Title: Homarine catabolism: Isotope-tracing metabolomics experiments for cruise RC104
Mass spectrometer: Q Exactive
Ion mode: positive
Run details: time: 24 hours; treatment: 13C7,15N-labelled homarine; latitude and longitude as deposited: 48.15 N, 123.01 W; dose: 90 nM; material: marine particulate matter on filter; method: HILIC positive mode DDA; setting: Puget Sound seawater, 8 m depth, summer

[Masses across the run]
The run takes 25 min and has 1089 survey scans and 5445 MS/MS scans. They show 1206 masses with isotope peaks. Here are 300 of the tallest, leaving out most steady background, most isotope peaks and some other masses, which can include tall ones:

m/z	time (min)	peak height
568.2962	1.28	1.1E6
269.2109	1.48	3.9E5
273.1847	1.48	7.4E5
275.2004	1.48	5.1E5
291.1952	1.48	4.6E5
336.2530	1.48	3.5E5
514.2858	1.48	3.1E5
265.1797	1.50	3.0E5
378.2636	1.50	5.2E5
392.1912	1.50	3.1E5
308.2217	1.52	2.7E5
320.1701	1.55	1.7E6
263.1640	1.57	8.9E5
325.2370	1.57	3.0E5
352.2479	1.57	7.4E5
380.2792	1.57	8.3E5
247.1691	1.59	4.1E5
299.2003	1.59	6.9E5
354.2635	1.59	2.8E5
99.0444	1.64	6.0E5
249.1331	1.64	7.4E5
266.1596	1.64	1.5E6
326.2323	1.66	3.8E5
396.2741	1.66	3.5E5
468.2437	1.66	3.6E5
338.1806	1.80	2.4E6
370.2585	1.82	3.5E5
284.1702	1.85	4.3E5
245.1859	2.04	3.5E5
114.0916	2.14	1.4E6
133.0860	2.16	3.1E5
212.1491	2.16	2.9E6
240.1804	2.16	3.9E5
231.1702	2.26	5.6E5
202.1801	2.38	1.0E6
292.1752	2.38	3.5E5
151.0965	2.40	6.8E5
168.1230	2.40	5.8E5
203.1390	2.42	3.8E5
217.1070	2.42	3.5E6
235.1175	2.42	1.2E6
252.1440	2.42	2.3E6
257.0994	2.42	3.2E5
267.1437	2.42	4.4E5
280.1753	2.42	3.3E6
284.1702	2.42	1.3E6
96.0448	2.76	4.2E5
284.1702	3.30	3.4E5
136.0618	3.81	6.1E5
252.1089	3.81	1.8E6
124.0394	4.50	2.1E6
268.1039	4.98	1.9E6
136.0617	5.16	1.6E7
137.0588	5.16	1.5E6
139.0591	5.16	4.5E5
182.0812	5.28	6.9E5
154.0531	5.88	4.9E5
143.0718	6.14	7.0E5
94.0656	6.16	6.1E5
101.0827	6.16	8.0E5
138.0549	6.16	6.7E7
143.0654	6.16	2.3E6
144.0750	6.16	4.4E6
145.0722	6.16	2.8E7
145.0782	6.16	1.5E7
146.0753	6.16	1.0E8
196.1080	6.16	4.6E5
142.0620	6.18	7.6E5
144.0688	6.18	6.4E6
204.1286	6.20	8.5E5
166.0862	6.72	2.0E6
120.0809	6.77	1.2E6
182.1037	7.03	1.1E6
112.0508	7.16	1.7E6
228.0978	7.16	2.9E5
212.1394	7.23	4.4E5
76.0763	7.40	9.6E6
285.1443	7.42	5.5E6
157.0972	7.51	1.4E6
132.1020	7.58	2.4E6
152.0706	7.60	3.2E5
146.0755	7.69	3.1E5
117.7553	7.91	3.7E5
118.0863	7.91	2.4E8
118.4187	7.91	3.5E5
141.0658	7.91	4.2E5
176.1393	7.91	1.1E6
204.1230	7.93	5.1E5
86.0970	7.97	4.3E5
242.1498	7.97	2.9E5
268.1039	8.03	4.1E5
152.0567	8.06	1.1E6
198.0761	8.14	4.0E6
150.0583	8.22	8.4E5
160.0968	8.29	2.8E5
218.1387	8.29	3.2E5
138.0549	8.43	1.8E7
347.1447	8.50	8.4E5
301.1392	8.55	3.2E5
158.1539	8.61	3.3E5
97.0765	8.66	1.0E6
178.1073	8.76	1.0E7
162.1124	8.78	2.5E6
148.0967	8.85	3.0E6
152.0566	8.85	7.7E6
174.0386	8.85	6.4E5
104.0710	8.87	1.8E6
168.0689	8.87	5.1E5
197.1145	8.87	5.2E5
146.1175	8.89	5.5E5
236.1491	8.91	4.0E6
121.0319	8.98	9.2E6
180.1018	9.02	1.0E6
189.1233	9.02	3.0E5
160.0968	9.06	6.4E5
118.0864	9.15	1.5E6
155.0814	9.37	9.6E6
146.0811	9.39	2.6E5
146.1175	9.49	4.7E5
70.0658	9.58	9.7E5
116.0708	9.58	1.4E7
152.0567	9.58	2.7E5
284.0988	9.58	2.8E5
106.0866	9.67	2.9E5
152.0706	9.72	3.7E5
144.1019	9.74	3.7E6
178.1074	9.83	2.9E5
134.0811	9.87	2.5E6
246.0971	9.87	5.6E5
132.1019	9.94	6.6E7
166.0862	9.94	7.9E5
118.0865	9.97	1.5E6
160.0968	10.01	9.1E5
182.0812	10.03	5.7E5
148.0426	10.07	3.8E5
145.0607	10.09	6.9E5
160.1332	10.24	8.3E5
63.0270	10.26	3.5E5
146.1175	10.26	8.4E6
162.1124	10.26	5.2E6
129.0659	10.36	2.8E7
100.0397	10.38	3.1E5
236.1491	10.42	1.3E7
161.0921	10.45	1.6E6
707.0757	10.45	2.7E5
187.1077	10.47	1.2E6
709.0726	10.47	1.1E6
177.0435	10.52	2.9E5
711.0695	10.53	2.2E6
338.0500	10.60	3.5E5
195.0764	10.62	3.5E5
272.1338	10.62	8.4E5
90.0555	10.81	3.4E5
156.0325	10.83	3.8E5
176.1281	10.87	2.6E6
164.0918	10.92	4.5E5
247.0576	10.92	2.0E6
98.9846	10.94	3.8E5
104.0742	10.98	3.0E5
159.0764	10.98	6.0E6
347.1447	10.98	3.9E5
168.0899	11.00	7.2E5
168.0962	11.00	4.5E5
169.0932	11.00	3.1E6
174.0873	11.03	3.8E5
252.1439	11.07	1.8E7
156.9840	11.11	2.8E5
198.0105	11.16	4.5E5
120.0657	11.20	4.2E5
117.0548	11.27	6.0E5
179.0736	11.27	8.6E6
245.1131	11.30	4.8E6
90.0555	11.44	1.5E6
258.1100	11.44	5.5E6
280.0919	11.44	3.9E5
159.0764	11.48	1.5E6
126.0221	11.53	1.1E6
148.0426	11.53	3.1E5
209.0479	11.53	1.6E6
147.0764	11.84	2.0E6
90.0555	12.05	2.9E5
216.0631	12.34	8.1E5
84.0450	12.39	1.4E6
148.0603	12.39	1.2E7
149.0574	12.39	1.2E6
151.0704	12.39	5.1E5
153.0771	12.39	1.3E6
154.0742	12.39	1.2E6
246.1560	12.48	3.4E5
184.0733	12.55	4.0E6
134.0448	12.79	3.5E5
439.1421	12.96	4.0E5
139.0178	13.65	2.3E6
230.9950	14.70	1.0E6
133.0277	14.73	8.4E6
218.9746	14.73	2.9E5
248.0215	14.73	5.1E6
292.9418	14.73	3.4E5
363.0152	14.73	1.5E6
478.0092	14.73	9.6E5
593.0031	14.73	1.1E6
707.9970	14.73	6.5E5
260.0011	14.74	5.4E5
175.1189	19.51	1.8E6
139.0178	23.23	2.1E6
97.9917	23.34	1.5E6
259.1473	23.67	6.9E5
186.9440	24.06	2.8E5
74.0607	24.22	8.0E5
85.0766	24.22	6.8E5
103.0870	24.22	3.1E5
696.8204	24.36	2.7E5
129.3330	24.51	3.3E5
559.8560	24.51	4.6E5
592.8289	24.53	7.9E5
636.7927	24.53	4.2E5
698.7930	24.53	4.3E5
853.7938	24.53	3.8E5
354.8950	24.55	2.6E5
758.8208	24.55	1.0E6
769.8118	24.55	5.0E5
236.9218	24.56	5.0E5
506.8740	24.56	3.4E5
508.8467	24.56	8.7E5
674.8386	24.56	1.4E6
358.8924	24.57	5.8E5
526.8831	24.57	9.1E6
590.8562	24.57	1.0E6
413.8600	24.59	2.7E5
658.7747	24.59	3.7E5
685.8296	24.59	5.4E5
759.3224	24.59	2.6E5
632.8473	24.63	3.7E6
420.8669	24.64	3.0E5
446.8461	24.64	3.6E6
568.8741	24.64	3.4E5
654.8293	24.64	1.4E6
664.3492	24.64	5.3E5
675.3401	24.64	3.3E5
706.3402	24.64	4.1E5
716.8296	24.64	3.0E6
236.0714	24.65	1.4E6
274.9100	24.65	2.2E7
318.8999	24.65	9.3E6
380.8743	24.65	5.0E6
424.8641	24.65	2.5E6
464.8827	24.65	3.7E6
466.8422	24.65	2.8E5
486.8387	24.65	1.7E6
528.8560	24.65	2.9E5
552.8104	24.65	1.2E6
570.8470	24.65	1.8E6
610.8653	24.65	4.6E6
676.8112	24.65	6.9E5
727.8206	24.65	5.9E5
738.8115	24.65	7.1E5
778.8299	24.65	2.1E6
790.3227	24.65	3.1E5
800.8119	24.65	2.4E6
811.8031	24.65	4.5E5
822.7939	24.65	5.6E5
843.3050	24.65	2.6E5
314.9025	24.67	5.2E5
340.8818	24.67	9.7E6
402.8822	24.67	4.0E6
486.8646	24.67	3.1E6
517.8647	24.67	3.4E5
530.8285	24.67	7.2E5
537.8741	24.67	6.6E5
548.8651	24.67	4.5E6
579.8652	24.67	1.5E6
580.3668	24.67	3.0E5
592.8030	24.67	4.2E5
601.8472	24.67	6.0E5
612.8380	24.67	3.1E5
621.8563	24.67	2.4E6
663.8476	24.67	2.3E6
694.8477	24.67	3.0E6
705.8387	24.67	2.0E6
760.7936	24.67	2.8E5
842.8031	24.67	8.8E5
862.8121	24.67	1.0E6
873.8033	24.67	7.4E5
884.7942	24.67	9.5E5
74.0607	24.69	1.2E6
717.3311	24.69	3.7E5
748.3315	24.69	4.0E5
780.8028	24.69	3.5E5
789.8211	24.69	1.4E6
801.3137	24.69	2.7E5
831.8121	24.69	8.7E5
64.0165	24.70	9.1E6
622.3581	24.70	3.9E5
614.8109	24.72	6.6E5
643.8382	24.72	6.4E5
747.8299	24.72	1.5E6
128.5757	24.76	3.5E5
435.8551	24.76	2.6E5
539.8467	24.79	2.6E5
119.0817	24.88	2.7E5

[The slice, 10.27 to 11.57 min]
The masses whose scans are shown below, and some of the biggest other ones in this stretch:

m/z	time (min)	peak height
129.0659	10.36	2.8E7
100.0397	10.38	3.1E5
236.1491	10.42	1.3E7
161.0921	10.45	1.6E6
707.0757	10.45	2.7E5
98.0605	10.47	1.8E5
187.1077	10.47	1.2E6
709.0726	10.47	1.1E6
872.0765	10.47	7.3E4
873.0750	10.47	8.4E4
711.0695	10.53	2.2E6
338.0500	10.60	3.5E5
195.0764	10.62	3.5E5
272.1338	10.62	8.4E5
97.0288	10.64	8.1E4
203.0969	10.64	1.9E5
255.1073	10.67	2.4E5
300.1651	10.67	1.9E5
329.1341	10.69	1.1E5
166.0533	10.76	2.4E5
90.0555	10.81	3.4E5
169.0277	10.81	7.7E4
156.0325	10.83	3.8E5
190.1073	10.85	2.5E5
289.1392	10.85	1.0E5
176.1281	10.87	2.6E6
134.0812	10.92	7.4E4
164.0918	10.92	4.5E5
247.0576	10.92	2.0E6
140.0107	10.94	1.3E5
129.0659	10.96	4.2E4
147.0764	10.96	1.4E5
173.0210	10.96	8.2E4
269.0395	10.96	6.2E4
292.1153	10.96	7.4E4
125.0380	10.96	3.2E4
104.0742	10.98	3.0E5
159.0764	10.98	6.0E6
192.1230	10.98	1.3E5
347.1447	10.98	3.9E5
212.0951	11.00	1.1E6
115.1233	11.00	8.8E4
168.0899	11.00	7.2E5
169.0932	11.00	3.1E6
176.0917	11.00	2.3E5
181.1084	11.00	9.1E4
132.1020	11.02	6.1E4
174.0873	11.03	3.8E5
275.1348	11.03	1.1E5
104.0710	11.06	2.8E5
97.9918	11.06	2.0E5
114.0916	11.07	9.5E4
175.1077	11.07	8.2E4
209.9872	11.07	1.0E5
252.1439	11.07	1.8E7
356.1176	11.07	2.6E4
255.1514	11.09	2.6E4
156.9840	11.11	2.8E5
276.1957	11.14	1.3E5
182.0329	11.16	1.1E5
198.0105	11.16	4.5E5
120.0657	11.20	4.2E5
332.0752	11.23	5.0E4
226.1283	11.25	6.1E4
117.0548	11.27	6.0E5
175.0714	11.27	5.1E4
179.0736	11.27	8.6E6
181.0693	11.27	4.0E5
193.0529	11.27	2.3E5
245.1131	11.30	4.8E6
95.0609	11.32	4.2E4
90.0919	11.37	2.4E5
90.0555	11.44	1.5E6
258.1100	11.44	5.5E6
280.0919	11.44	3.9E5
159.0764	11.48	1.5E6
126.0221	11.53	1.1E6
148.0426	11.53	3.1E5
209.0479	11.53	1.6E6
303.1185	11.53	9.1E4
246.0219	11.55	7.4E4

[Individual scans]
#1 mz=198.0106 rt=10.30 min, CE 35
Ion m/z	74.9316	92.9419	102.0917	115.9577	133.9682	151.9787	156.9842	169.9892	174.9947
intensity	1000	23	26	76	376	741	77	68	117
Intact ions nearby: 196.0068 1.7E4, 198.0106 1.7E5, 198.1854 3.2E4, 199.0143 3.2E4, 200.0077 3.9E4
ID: Likely inorganic or metal-containing ion. Estimated probability 0.80.

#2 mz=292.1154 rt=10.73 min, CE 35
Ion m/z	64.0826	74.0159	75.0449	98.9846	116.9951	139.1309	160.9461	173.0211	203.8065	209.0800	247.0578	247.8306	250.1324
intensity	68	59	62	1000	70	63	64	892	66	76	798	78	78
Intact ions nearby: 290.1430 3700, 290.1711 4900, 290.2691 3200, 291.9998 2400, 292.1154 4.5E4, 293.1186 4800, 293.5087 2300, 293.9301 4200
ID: Mass differences fit C2H7N to 247.0578. Formula candidates: C8H23NO8P+, score 0.68; C13H19NNaO5+, score 0.19. Under C8H23NO8P+: fragments: 247.0578 C6H16O8P+, 173.0211 C3H10O6P+, 98.9846 H4O4P+, 75.0449 C3H7O2+. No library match.

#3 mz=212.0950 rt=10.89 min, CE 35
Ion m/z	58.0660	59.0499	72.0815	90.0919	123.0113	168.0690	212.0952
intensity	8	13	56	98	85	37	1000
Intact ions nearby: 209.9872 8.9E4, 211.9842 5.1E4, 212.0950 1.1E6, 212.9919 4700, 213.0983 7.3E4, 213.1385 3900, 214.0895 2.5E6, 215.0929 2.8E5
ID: Composition C7H18NO4S+; not identified further. Estimated probability 1.00. Class: Organic sulfonic acids and derivatives.
Peak formulas, by exact mass: 58.0660 = C3H8N+; 59.0499 = C3H7O+; 72.0815 = C4H10N+; 90.0919 = C4H12NO+; 123.0113 = C3H7O3S+ (C4H11NO lost); 168.0690 = C5H14NO3S+ (C2H4O lost); 212.0952 = precursor

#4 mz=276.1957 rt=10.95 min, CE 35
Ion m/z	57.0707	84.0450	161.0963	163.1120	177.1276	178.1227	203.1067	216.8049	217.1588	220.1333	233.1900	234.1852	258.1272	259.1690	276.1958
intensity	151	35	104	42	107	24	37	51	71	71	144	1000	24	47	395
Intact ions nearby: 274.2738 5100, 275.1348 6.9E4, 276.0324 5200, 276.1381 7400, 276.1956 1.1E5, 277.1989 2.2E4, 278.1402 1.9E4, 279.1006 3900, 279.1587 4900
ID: Composition C17H26NO2+; not identified further. Estimated probability 0.93.
Candidates for C17H25NO2 [M+H]+, with the chance of each: 0.10 CC(C)(C)c1cc(C2CC(=O)N2)cc(C(C)(C)C)c1O (in silico); 0.03 3-(3,5-ditert-butyl-2-hydroxyphenyl)prop-2-enamide, CC(C)(C)c1cc(C=CC(N)=O)c(O)c(C(C)(C)C)c1; 0.87 not listed
Peak formulas, by exact mass: 57.0707 = C4H9+; 161.0963 = C11H13O+; 163.1120 = C11H15O+; 177.1276 = C12H17O+ (C5H9NO lost); 217.1588 = C15H21O+ (C2H5NO lost); 220.1333 = C13H18NO2+ (C4H8 lost); 233.1900 = C16H25O+ (HNCO lost); 234.1852 = C15H24NO+ (C2H2O lost); 276.1958 = precursor

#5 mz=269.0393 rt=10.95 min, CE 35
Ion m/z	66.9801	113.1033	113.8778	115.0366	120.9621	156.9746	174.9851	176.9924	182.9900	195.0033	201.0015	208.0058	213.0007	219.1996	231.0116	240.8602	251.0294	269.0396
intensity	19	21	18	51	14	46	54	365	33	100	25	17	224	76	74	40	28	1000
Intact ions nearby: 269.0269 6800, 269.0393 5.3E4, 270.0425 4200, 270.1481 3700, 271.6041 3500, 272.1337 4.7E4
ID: [M+Na]+ of C6H15O8P; best candidate, uncertain: glycero-3-phospho-(1'-glycerol), O=P(O)(OCC(O)CO)OCC(O)CO. This ion alone may not settle the call. Estimated probability 0.67.
Peak formulas, by exact mass: 115.0366 = C3H8NaO3+; 176.9924 = C3H7NaO5P+ (C3H8O3 lost); 195.0033 = C3H9NaO6P+ (C3H6O2 lost); 251.0294 = C6H13NaO7P+ (H2O lost); 269.0396 = precursor

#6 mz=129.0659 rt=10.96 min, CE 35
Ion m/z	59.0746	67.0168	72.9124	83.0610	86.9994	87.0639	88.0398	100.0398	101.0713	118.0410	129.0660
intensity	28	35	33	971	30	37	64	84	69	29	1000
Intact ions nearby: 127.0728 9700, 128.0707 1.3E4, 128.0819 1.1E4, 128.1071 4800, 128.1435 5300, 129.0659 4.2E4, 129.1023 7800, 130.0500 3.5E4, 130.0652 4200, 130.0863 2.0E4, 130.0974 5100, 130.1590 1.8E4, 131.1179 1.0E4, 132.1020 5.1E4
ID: C5H9N2O2+; most likely C5H8N2O2 as [M+H]+. No structure assigned. Estimated probability 0.84. Class: Carboxylic acids and derivatives.
Candidates for C5H8N2O2 [M+H]+, with the chance of each: 0.10 1,2,5,6-tetrahydropyrimidine-6-carboxylic acid, O=C(O)C1CC=NCN1; 0.08 1,2,3,6-tetrahydropyrazine-2-carboxylic acid, O=C(O)C1CN=CCN1; 0.82 not listed
Peak formulas, by exact mass: 83.0610 = C4H7N2+ (CH2O2 lost); 88.0398 = C3H6NO2+ (C2H3N lost); 100.0398 = C4H6NO2+ (CH3N lost); 101.0713 = C4H9N2O+ (CO lost); 129.0660 = precursor

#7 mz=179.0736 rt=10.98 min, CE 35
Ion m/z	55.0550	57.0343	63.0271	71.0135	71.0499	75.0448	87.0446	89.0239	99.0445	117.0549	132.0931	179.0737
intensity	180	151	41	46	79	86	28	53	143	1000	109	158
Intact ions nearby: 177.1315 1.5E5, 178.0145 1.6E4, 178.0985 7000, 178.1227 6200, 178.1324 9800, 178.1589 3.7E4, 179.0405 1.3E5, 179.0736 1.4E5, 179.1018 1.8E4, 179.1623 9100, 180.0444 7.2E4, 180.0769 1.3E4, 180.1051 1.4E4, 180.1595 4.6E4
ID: Level 2: C7H14O3S | [M+H]+ | C[S+](C)CCC(O)CC(=O)[O-].
Peak formulas, by exact mass: 55.0550 = C4H7+; 57.0343 = C3H5O+; 63.0271 = C2H7S+; 71.0135 = C3H3O2+; 71.0499 = C4H7O+; 75.0448 = C3H7O2+; 87.0446 = C4H7O2+ (C3H8OS lost); 89.0239 = C3H5O3+ (C4H10S lost); 99.0445 = C5H7O2+; 117.0549 = C5H9O3+ (C2H6S lost); 179.0737 = precursor

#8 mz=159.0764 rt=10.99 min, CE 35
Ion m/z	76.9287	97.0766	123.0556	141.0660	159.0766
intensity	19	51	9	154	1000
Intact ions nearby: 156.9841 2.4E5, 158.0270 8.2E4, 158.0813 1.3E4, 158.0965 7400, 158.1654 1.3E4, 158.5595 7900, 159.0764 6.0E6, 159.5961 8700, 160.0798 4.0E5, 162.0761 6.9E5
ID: C6H11N2O3+; most likely C6H10N2O3 as [M+H]+. No structure assigned. Estimated probability 0.82.
Candidates for C6H10N2O3 [M+H]+, with the chance of each: 0.13 3-hydroxy-5-imino-1-methylpyrrolidine-2-carboxylic acid, CN1C(=N)CC(O)C1C(=O)O; 0.10 5-hydroxyectoine, CC1=NC(C(=O)O)C(O)CN1; 0.77 not listed
Peak formulas, by exact mass: 97.0766 = C5H9N2+ (CH2O3 lost); 123.0556 = C6H7N2O+ (2 H2O lost); 141.0660 = C6H9N2O2+ (H2O lost); 159.0766 = precursor

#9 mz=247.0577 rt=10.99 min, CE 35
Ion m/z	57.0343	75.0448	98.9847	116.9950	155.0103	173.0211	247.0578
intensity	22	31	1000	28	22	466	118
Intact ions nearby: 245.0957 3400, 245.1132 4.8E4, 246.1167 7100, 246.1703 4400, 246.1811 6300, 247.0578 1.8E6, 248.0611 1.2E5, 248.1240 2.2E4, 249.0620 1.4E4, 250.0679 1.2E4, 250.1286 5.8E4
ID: Elutes with scan 5, and the two masses fit one molecule, C6H15O8P, as [M+Na]+ there and [M+H]+ here. [M+H]+ of C6H15O8P, probably glycero-3-phospho-(1'-glycerol), O=P(O)(OCC(O)CO)OCC(O)CO. Estimated probability 0.72.
Candidates for C6H15O8P [M+H]+, with the chance of each: 0.72 glycero-3-phospho-(1'-glycerol), O=P(O)(OCC(O)CO)OCC(O)CO; 0.04 O=P(O)(OCC(O)CO)OC(CO)CO; 0.24 not listed
Peak formulas, by exact mass: 98.9847 = H4O4P+; 173.0211 = C3H10O6P+ (C3H6O2 lost); 247.0578 = precursor

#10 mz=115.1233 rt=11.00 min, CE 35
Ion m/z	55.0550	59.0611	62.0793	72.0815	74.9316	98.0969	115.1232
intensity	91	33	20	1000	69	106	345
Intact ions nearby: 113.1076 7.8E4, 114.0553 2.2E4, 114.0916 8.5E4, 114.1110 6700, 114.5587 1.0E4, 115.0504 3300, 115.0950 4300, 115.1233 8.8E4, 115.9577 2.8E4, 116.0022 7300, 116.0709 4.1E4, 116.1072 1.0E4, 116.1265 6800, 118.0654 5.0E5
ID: C6H15N2+; most likely C6H14N2 as [M+H]+. No structure assigned. Estimated probability 0.72.
Candidates for C6H14N2 [M+H]+, with the chance of each: 0.05 2,4,5-trimethylimidazolidine, CC1NC(C)C(C)N1; 0.04 2-methyl-1,3-diazepane, CC1NCCCCN1; 0.04 N'-ethenylbutane-1,4-diamine, C=CNCCCCN; 0.03 2-(aziridin-1-yl)-2-methylpropan-1-amine, CC(C)(CN)N1CC1; 0.84 not listed
Peak formulas, by exact mass: 55.0550 = C4H7+ (C2H8N2 lost); 72.0815 = C4H10N+ (C2H5N lost); 98.0969 = C6H12N+ (NH3 lost); 115.1232 = precursor

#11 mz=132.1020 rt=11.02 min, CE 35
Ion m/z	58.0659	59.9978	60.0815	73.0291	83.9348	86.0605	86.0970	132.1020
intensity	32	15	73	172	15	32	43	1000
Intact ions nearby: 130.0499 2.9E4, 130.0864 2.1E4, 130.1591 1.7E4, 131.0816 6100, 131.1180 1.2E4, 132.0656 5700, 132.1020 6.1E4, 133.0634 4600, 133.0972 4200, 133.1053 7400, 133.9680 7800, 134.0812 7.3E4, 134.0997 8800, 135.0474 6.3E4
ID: Composition C6H14NO2+; not identified further. Estimated probability 1.00.
Candidates for C6H14NO2 [M]+, with the chance of each: 0.46 2-formyloxyethyl(trimethyl)azanium, C[N+](C)(C)CCOC=O; 0.54 not listed
Peak formulas, by exact mass: 58.0659 = C3H8N+ (C3H6O2 lost); 60.0815 = C3H10N+ (C3H4O2 lost); 73.0291 = C3H5O2+ (C3H9N lost); 86.0605 = C4H8NO+ (C2H6O lost); 86.0970 = C5H12N+ (CH2O2 lost); 132.1020 = precursor

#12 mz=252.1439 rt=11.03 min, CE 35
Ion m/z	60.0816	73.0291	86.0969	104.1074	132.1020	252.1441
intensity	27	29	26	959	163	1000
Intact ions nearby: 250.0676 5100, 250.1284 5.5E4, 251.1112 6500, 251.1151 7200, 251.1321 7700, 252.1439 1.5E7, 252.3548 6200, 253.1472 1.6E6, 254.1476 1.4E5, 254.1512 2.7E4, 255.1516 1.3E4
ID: Tentative composition C10H22NO6+. Estimated probability 0.80.
Peak formulas, by exact mass: 104.1074 = C5H14NO+; 132.1020 = C6H14NO2+; 252.1441 = precursor

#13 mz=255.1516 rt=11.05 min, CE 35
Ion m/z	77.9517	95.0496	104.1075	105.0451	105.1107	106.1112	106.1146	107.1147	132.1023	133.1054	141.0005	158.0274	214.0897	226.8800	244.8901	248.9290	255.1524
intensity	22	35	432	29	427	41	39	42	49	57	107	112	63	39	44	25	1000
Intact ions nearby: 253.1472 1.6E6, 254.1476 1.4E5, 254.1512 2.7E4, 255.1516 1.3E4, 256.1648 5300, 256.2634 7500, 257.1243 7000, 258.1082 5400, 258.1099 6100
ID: By mass alone: 104.1075 C5H14NO+, 95.0496 C6H7O+. Commonly read as 104.1075 (choline), though other structures fit. Formula: undetermined. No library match.

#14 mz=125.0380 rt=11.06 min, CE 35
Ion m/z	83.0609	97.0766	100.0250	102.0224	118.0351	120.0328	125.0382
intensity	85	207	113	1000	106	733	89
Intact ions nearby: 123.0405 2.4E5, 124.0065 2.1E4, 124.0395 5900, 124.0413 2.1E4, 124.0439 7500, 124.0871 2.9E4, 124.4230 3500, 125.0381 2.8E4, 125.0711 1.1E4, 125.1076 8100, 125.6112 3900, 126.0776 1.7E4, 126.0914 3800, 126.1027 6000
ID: Formula: undetermined. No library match.

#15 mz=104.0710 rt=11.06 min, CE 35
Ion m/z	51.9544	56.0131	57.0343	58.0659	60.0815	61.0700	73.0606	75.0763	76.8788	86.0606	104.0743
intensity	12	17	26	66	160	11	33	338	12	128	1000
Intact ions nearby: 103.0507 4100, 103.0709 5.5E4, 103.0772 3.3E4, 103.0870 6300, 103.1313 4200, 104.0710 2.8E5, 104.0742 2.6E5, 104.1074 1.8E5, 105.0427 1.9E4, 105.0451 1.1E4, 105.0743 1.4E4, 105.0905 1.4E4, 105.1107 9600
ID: Mass differences fit H2O to 86.0606, CO2 to 60.0815. By mass alone: 86.0606 C4H8NO+. Formula: undetermined. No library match. The spectrum may be mixed.

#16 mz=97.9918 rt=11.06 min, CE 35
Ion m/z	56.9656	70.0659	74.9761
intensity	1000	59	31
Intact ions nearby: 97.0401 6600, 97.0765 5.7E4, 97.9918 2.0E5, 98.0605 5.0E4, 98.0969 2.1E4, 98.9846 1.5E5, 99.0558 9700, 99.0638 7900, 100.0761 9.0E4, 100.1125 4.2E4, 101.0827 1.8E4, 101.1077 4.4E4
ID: Likely inorganic or metal-containing ion. Estimated probability 0.80.

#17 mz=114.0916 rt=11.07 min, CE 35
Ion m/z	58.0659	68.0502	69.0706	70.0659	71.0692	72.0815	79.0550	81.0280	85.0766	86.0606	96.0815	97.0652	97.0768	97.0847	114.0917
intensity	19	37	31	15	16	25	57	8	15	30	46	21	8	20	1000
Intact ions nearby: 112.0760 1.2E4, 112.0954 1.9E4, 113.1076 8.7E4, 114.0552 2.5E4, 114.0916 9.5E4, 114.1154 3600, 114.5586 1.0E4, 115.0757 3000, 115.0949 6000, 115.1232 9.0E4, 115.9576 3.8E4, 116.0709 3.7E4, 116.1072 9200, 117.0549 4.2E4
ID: Composition C6H12NO+; not identified further. Estimated probability 0.99.
Peak formulas, by exact mass: 58.0659 = C3H8N+ (C3H4O lost); 68.0502 = C4H6N+ (C2H6O lost); 69.0706 = C5H9+ (CH3NO lost); 70.0659 = C4H8N+ (C2H4O lost); 72.0815 = C4H10N+ (C2H2O lost); 79.0550 = C6H7+ (H2O + NH3 lost); 86.0606 = C4H8NO+ (C2H4 lost); 96.0815 = C6H10N+ (H2O lost); 97.0652 = C6H9O+ (NH3 lost); 114.0917 = precursor

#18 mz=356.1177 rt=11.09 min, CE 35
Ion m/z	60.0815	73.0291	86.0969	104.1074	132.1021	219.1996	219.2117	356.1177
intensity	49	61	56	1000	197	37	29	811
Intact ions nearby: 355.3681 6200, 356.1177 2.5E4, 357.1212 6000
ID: By mass alone: 132.1021 C6H14NO2+, 104.1074 C5H14NO+, 86.0969 C5H12N+, 73.0291 C3H5O2+. Commonly read as 104.1074 (choline), though other structures fit. Formula candidates: C12H22NO11+, score 0.26. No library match.

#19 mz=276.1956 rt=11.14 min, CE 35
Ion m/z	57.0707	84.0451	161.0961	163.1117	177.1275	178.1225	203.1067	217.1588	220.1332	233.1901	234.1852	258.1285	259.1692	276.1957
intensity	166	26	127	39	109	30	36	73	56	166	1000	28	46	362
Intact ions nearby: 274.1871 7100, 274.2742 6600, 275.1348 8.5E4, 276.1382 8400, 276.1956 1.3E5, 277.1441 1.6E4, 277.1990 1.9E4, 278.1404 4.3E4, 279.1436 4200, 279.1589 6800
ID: Composition C17H26NO2+; not identified further. Estimated probability 0.93.
Candidates for C17H25NO2 [M+H]+, with the chance of each: 0.10 CC(C)(C)c1cc(C2CC(=O)N2)cc(C(C)(C)C)c1O (in silico); 0.03 3-(3,5-ditert-butyl-2-hydroxyphenyl)prop-2-enamide, CC(C)(C)c1cc(C=CC(N)=O)c(O)c(C(C)(C)C)c1; 0.87 not listed
Peak formulas, by exact mass: 57.0707 = C4H9+; 161.0961 = C11H13O+; 177.1275 = C12H17O+ (C5H9NO lost); 217.1588 = C15H21O+ (C2H5NO lost); 220.1332 = C13H18NO2+ (C4H8 lost); 233.1901 = C16H25O+ (HNCO lost); 234.1852 = C15H24NO+ (C2H2O lost); 259.1692 = C17H23O2+ (NH3 lost); 276.1957 = precursor

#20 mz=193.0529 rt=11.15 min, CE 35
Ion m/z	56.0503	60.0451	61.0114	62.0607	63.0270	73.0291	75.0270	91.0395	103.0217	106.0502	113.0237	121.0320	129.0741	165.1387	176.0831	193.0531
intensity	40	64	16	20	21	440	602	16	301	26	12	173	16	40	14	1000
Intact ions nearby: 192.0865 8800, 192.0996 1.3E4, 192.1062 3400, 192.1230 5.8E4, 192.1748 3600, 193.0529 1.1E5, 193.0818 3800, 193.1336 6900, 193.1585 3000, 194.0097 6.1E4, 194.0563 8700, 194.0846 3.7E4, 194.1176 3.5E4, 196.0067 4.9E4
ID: C7H13O4S+; most likely C7H13O4S as [M]+. No structure assigned. Estimated probability 0.86.
Candidates for C7H13O4S [M]+, with the chance of each: 0.20 C[S+](C)CC(=O)OCCC(=O)O (in silico); 0.80 not listed
Peak formulas, by exact mass: 73.0291 = C3H5O2+; 75.0270 = C3H7S+; 103.0217 = C4H7OS+ (C3H6O3 lost); 121.0320 = C4H9O2S+ (C3H4O2 lost); 193.0531 = precursor

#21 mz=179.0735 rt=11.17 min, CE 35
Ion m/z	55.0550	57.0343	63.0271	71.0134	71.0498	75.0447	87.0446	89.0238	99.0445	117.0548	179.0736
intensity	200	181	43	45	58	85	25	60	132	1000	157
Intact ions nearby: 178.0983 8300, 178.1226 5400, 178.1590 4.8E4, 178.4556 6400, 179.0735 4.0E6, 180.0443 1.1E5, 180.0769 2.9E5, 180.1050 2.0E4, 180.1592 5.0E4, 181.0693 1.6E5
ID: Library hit: C(CC(O)CC(=O)[O-])[S+](C)C; C7H14O3S; [M+H]+.
Peak formulas, by exact mass: 55.0550 = C4H7+; 57.0343 = C3H5O+; 63.0271 = C2H7S+; 71.0134 = C3H3O2+; 71.0498 = C4H7O+; 75.0447 = C3H7O2+; 87.0446 = C4H7O2+ (C3H8OS lost); 89.0238 = C3H5O3+ (C4H10S lost); 99.0445 = C5H7O2+; 117.0548 = C5H9O3+ (C2H6S lost); 179.0736 = precursor

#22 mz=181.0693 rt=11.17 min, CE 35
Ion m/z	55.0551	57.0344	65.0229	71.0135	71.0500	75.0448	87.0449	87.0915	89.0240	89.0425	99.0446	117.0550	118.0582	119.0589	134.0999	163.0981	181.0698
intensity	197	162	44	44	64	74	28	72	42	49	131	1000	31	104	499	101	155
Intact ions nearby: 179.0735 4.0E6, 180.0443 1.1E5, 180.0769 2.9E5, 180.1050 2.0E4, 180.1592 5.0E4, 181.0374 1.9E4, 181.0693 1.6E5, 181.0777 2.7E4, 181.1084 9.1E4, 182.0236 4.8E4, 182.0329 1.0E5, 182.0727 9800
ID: By mass alone: 117.0550 C5H9O3+. Formula: undetermined. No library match.

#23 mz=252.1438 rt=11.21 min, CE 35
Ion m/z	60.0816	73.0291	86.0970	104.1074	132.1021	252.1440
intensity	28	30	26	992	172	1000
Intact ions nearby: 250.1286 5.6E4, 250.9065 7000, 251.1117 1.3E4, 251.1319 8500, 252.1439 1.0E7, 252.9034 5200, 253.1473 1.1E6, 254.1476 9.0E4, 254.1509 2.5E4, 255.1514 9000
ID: Tentative composition C10H22NO6+. Estimated probability 0.80.
Peak formulas, by exact mass: 104.1074 = C5H14NO+; 132.1021 = C6H14NO2+; 252.1440 = precursor

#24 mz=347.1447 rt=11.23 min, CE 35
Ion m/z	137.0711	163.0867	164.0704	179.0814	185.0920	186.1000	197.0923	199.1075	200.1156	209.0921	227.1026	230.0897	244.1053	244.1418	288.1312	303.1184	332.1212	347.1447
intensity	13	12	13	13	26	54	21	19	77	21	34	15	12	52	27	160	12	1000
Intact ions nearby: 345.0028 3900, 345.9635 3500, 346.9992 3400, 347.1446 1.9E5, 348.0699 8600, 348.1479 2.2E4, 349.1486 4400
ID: [M+H]+ of Porphyra-334 (C14H22N2O8); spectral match. COC1=C(NC(C(=O)O)C(C)O)CC(O)(CO)CC1=NCC(=O)O Isomers are not excluded.
Peak formulas, by exact mass: 137.0711 = C7H9N2O+; 163.0867 = C9H11N2O+; 185.0920 = C8H13N2O3+; 197.0923 = C9H13N2O3+; 199.1075 = C9H15N2O3+; 209.0921 = C10H13N2O3+; 227.1026 = C10H15N2O4+; 347.1447 = precursor

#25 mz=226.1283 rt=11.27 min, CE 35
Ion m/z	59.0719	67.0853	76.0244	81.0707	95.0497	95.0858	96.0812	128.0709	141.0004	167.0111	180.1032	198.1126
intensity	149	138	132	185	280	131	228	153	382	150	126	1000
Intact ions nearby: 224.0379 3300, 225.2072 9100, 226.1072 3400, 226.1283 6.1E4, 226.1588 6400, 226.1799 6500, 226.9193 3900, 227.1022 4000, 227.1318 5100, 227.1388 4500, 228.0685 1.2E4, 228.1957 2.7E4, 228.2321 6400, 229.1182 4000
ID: By mass alone: 96.0812 C6H10N+, 95.0858 C7H11+, 95.0497 C6H7O+, 81.0707 C6H9+. Formula: undetermined. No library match.

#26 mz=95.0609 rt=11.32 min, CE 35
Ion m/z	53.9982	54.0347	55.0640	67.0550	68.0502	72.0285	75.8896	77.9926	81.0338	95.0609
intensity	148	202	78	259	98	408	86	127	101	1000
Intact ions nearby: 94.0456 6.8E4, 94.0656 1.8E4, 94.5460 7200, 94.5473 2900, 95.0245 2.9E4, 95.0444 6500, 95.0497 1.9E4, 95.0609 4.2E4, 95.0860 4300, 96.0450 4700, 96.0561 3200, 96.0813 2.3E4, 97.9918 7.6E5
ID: By mass alone: 68.0502 C4H6N+. Formula: undetermined. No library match. The spectrum may be mixed.

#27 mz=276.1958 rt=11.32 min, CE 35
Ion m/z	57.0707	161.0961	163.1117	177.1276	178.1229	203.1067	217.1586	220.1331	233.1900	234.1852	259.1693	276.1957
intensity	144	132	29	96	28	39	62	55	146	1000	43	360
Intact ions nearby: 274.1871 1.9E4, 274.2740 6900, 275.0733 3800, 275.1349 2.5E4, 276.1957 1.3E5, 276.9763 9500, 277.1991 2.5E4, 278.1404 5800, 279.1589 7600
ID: Composition C17H26NO2+; not identified further. Estimated probability 0.93.
Peak formulas, by exact mass: 57.0707 = C4H9+; 161.0961 = C11H13O+; 177.1276 = C12H17O+ (C5H9NO lost); 217.1586 = C15H21O+ (C2H5NO lost); 220.1331 = C13H18NO2+ (C4H8 lost); 233.1900 = C16H25O+ (HNCO lost); 234.1852 = C15H24NO+ (C2H2O lost); 259.1693 = C17H23O2+ (NH3 lost); 276.1957 = precursor

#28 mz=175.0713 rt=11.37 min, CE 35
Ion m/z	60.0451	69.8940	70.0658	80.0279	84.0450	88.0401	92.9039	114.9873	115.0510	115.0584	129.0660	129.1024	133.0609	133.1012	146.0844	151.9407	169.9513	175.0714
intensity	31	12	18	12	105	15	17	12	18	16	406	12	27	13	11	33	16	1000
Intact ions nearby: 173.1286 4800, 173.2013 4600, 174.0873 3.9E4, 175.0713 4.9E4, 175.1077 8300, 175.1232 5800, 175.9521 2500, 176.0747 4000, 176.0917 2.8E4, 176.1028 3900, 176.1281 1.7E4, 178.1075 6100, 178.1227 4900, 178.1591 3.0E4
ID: C6H11N2O4+; most likely C6H10N2O4 as [M+H]+. No structure assigned. Estimated probability 0.70.
Peak formulas, by exact mass: 60.0451 = C2H6NO+; 70.0658 = C4H8N+; 84.0450 = C4H6NO+ (C2H5NO3 lost); 115.0510 = C4H7N2O2+ (C2H4O2 lost); 129.0660 = C5H9N2O2+ (CH2O2 lost); 133.0609 = C4H9N2O3+ (C2H2O lost); 175.0714 = precursor

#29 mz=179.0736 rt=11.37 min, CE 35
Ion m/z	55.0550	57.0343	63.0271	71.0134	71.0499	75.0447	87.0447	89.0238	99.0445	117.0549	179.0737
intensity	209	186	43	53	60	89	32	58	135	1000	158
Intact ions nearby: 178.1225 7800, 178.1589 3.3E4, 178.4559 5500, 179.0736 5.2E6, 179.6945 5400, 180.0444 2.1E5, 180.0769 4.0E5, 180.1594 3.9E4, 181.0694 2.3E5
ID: Level 2: C7H14O3S | [M+H]+ | C[S+](C)CCC(O)CC(=O)[O-].
Peak formulas, by exact mass: 55.0550 = C4H7+; 57.0343 = C3H5O+; 63.0271 = C2H7S+; 71.0134 = C3H3O2+; 71.0499 = C4H7O+; 75.0447 = C3H7O2+; 87.0447 = C4H7O2+ (C3H8OS lost); 89.0238 = C3H5O3+ (C4H10S lost); 99.0445 = C5H7O2+; 117.0549 = C5H9O3+ (C2H6S lost); 179.0737 = precursor

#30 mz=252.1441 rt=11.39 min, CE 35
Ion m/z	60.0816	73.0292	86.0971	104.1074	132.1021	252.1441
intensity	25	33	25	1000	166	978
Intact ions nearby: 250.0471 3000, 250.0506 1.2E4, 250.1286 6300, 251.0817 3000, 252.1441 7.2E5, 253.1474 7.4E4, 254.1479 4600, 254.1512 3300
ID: Tentative composition C10H22NO6+. Estimated probability 0.80.
Peak formulas, by exact mass: 104.1074 = C5H14NO+; 132.1021 = C6H14NO2+; 252.1441 = precursor

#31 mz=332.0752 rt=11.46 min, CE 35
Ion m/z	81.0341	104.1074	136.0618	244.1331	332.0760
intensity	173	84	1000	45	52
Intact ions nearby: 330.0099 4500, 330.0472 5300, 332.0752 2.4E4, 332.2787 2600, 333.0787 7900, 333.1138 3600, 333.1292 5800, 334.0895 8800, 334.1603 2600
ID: By mass alone: 136.0618 C5H6N5+, 104.1074 C5H14NO+, 81.0341 C5H5O+. Commonly read as 136.0618 (protonated adenine), though other structures fit. Formula: undetermined. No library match.

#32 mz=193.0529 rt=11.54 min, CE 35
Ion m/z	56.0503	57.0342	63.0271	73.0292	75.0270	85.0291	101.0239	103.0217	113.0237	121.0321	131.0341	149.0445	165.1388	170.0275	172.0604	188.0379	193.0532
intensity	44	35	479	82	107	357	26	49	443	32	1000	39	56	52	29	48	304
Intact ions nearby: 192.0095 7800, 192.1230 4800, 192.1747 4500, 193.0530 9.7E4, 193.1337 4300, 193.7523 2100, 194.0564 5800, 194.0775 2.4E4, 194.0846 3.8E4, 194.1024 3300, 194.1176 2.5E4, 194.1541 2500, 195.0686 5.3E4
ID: Composition C7H13O4S+; not identified further. Estimated probability 0.97.
Peak formulas, by exact mass: 63.0271 = C2H7S+; 73.0292 = C3H5O2+; 75.0270 = C3H7S+; 85.0291 = C4H5O2+; 103.0217 = C4H7OS+ (C3H6O3 lost); 113.0237 = C5H5O3+; 131.0341 = C5H7O4+ (C2H6S lost); 193.0532 = precursor

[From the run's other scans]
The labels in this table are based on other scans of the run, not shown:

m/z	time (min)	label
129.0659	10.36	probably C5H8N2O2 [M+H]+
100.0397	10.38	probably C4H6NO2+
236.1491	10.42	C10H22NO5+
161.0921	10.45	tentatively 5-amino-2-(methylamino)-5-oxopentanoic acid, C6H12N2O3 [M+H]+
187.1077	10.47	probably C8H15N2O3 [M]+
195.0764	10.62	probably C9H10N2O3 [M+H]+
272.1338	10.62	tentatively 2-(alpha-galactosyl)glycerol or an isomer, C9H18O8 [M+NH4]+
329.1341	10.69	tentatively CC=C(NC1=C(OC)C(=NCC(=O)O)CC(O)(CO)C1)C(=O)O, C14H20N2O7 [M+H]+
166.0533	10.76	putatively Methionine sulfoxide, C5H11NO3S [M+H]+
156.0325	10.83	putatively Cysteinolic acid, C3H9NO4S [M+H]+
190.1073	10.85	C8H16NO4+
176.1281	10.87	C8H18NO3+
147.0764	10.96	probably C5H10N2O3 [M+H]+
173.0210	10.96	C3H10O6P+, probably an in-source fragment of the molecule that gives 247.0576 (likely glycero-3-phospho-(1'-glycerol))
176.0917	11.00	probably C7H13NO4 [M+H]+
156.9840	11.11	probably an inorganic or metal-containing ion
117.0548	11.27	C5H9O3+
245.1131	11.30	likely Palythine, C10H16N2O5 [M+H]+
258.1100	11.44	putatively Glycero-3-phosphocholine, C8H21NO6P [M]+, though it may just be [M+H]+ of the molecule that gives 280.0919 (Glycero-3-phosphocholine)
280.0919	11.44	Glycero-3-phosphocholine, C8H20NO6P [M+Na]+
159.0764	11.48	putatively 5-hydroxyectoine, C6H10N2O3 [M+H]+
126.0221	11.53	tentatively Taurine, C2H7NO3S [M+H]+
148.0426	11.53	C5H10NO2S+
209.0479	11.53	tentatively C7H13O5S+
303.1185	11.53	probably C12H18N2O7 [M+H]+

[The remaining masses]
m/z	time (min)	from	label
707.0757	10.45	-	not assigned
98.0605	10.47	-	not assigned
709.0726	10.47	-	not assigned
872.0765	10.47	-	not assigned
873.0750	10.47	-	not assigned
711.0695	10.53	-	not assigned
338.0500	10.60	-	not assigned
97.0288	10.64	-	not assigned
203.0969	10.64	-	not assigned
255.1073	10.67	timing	probably [M+H]+ of the molecule that gives 272.1338 (tentatively 2-(alpha-galactosyl)glycerol or an isomer)
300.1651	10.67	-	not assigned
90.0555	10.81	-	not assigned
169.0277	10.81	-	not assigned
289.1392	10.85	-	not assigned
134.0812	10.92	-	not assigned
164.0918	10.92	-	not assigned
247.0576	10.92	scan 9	likely glycero-3-phospho-(1'-glycerol), C6H15O8P [M+H]+
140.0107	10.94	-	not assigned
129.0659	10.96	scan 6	probably C5H8N2O2 [M+H]+
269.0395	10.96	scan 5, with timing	probably [M+Na]+ of the molecule that gives 247.0576 (likely glycero-3-phospho-(1'-glycerol))
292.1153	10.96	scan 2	not assigned
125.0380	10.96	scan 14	not assigned
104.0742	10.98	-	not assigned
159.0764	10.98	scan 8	probably C6H10N2O3 [M+H]+
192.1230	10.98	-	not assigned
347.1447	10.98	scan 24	putatively Porphyra-334, C14H22N2O8 [M+H]+
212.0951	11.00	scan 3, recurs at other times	C7H18NO4S+ (perhaps background, or a peak's tail)
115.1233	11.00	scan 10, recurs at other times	probably C6H14N2 [M+H]+ (perhaps background, or a peak's tail)
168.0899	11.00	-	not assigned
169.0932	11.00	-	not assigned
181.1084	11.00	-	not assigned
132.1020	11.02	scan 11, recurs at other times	C6H14NO2+ (perhaps background, or a peak's tail)
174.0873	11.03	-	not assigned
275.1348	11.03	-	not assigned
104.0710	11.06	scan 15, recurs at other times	not assigned (perhaps background, or a peak's tail)
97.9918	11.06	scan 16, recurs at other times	probably an inorganic or metal-containing ion (perhaps background, or a peak's tail)
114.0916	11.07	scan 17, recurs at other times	C6H12NO+ (perhaps background, or a peak's tail)
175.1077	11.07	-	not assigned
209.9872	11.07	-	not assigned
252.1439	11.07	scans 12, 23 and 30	tentatively C10H22NO6+
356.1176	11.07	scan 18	not assigned
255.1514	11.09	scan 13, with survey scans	probably an isotope peak of 252.1439
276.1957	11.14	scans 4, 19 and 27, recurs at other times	C17H26NO2+ (perhaps background, or a peak's tail)
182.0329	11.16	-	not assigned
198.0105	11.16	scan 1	probably an inorganic or metal-containing ion
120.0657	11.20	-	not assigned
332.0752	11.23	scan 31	not assigned
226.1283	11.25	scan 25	not assigned
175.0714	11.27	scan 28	probably C6H10N2O4 [M+H]+
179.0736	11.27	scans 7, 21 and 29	putatively C[S+](C)CCC(O)CC(=O)[O-], C7H14O3S [M+H]+
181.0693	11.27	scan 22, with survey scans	probably an isotope peak of 179.0736
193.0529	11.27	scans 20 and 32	probably C7H13O4S [M]+
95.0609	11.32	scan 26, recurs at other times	not assigned (perhaps background, or a peak's tail)
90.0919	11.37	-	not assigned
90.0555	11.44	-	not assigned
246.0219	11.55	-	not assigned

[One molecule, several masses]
- At 10.62 min, 2 masses probably come from one molecule, tentatively 2-(alpha-galactosyl)glycerol or an isomer (C9H18O8): 272.1338 [M+NH4]+ and 255.1073 [M+H]+.
- At 10.92 min, 3 masses probably come from one molecule, likely glycero-3-phospho-(1'-glycerol) (C6H15O8P): 247.0576 [M+H]+, 269.0395 [M+Na]+ and 173.0210 fragment.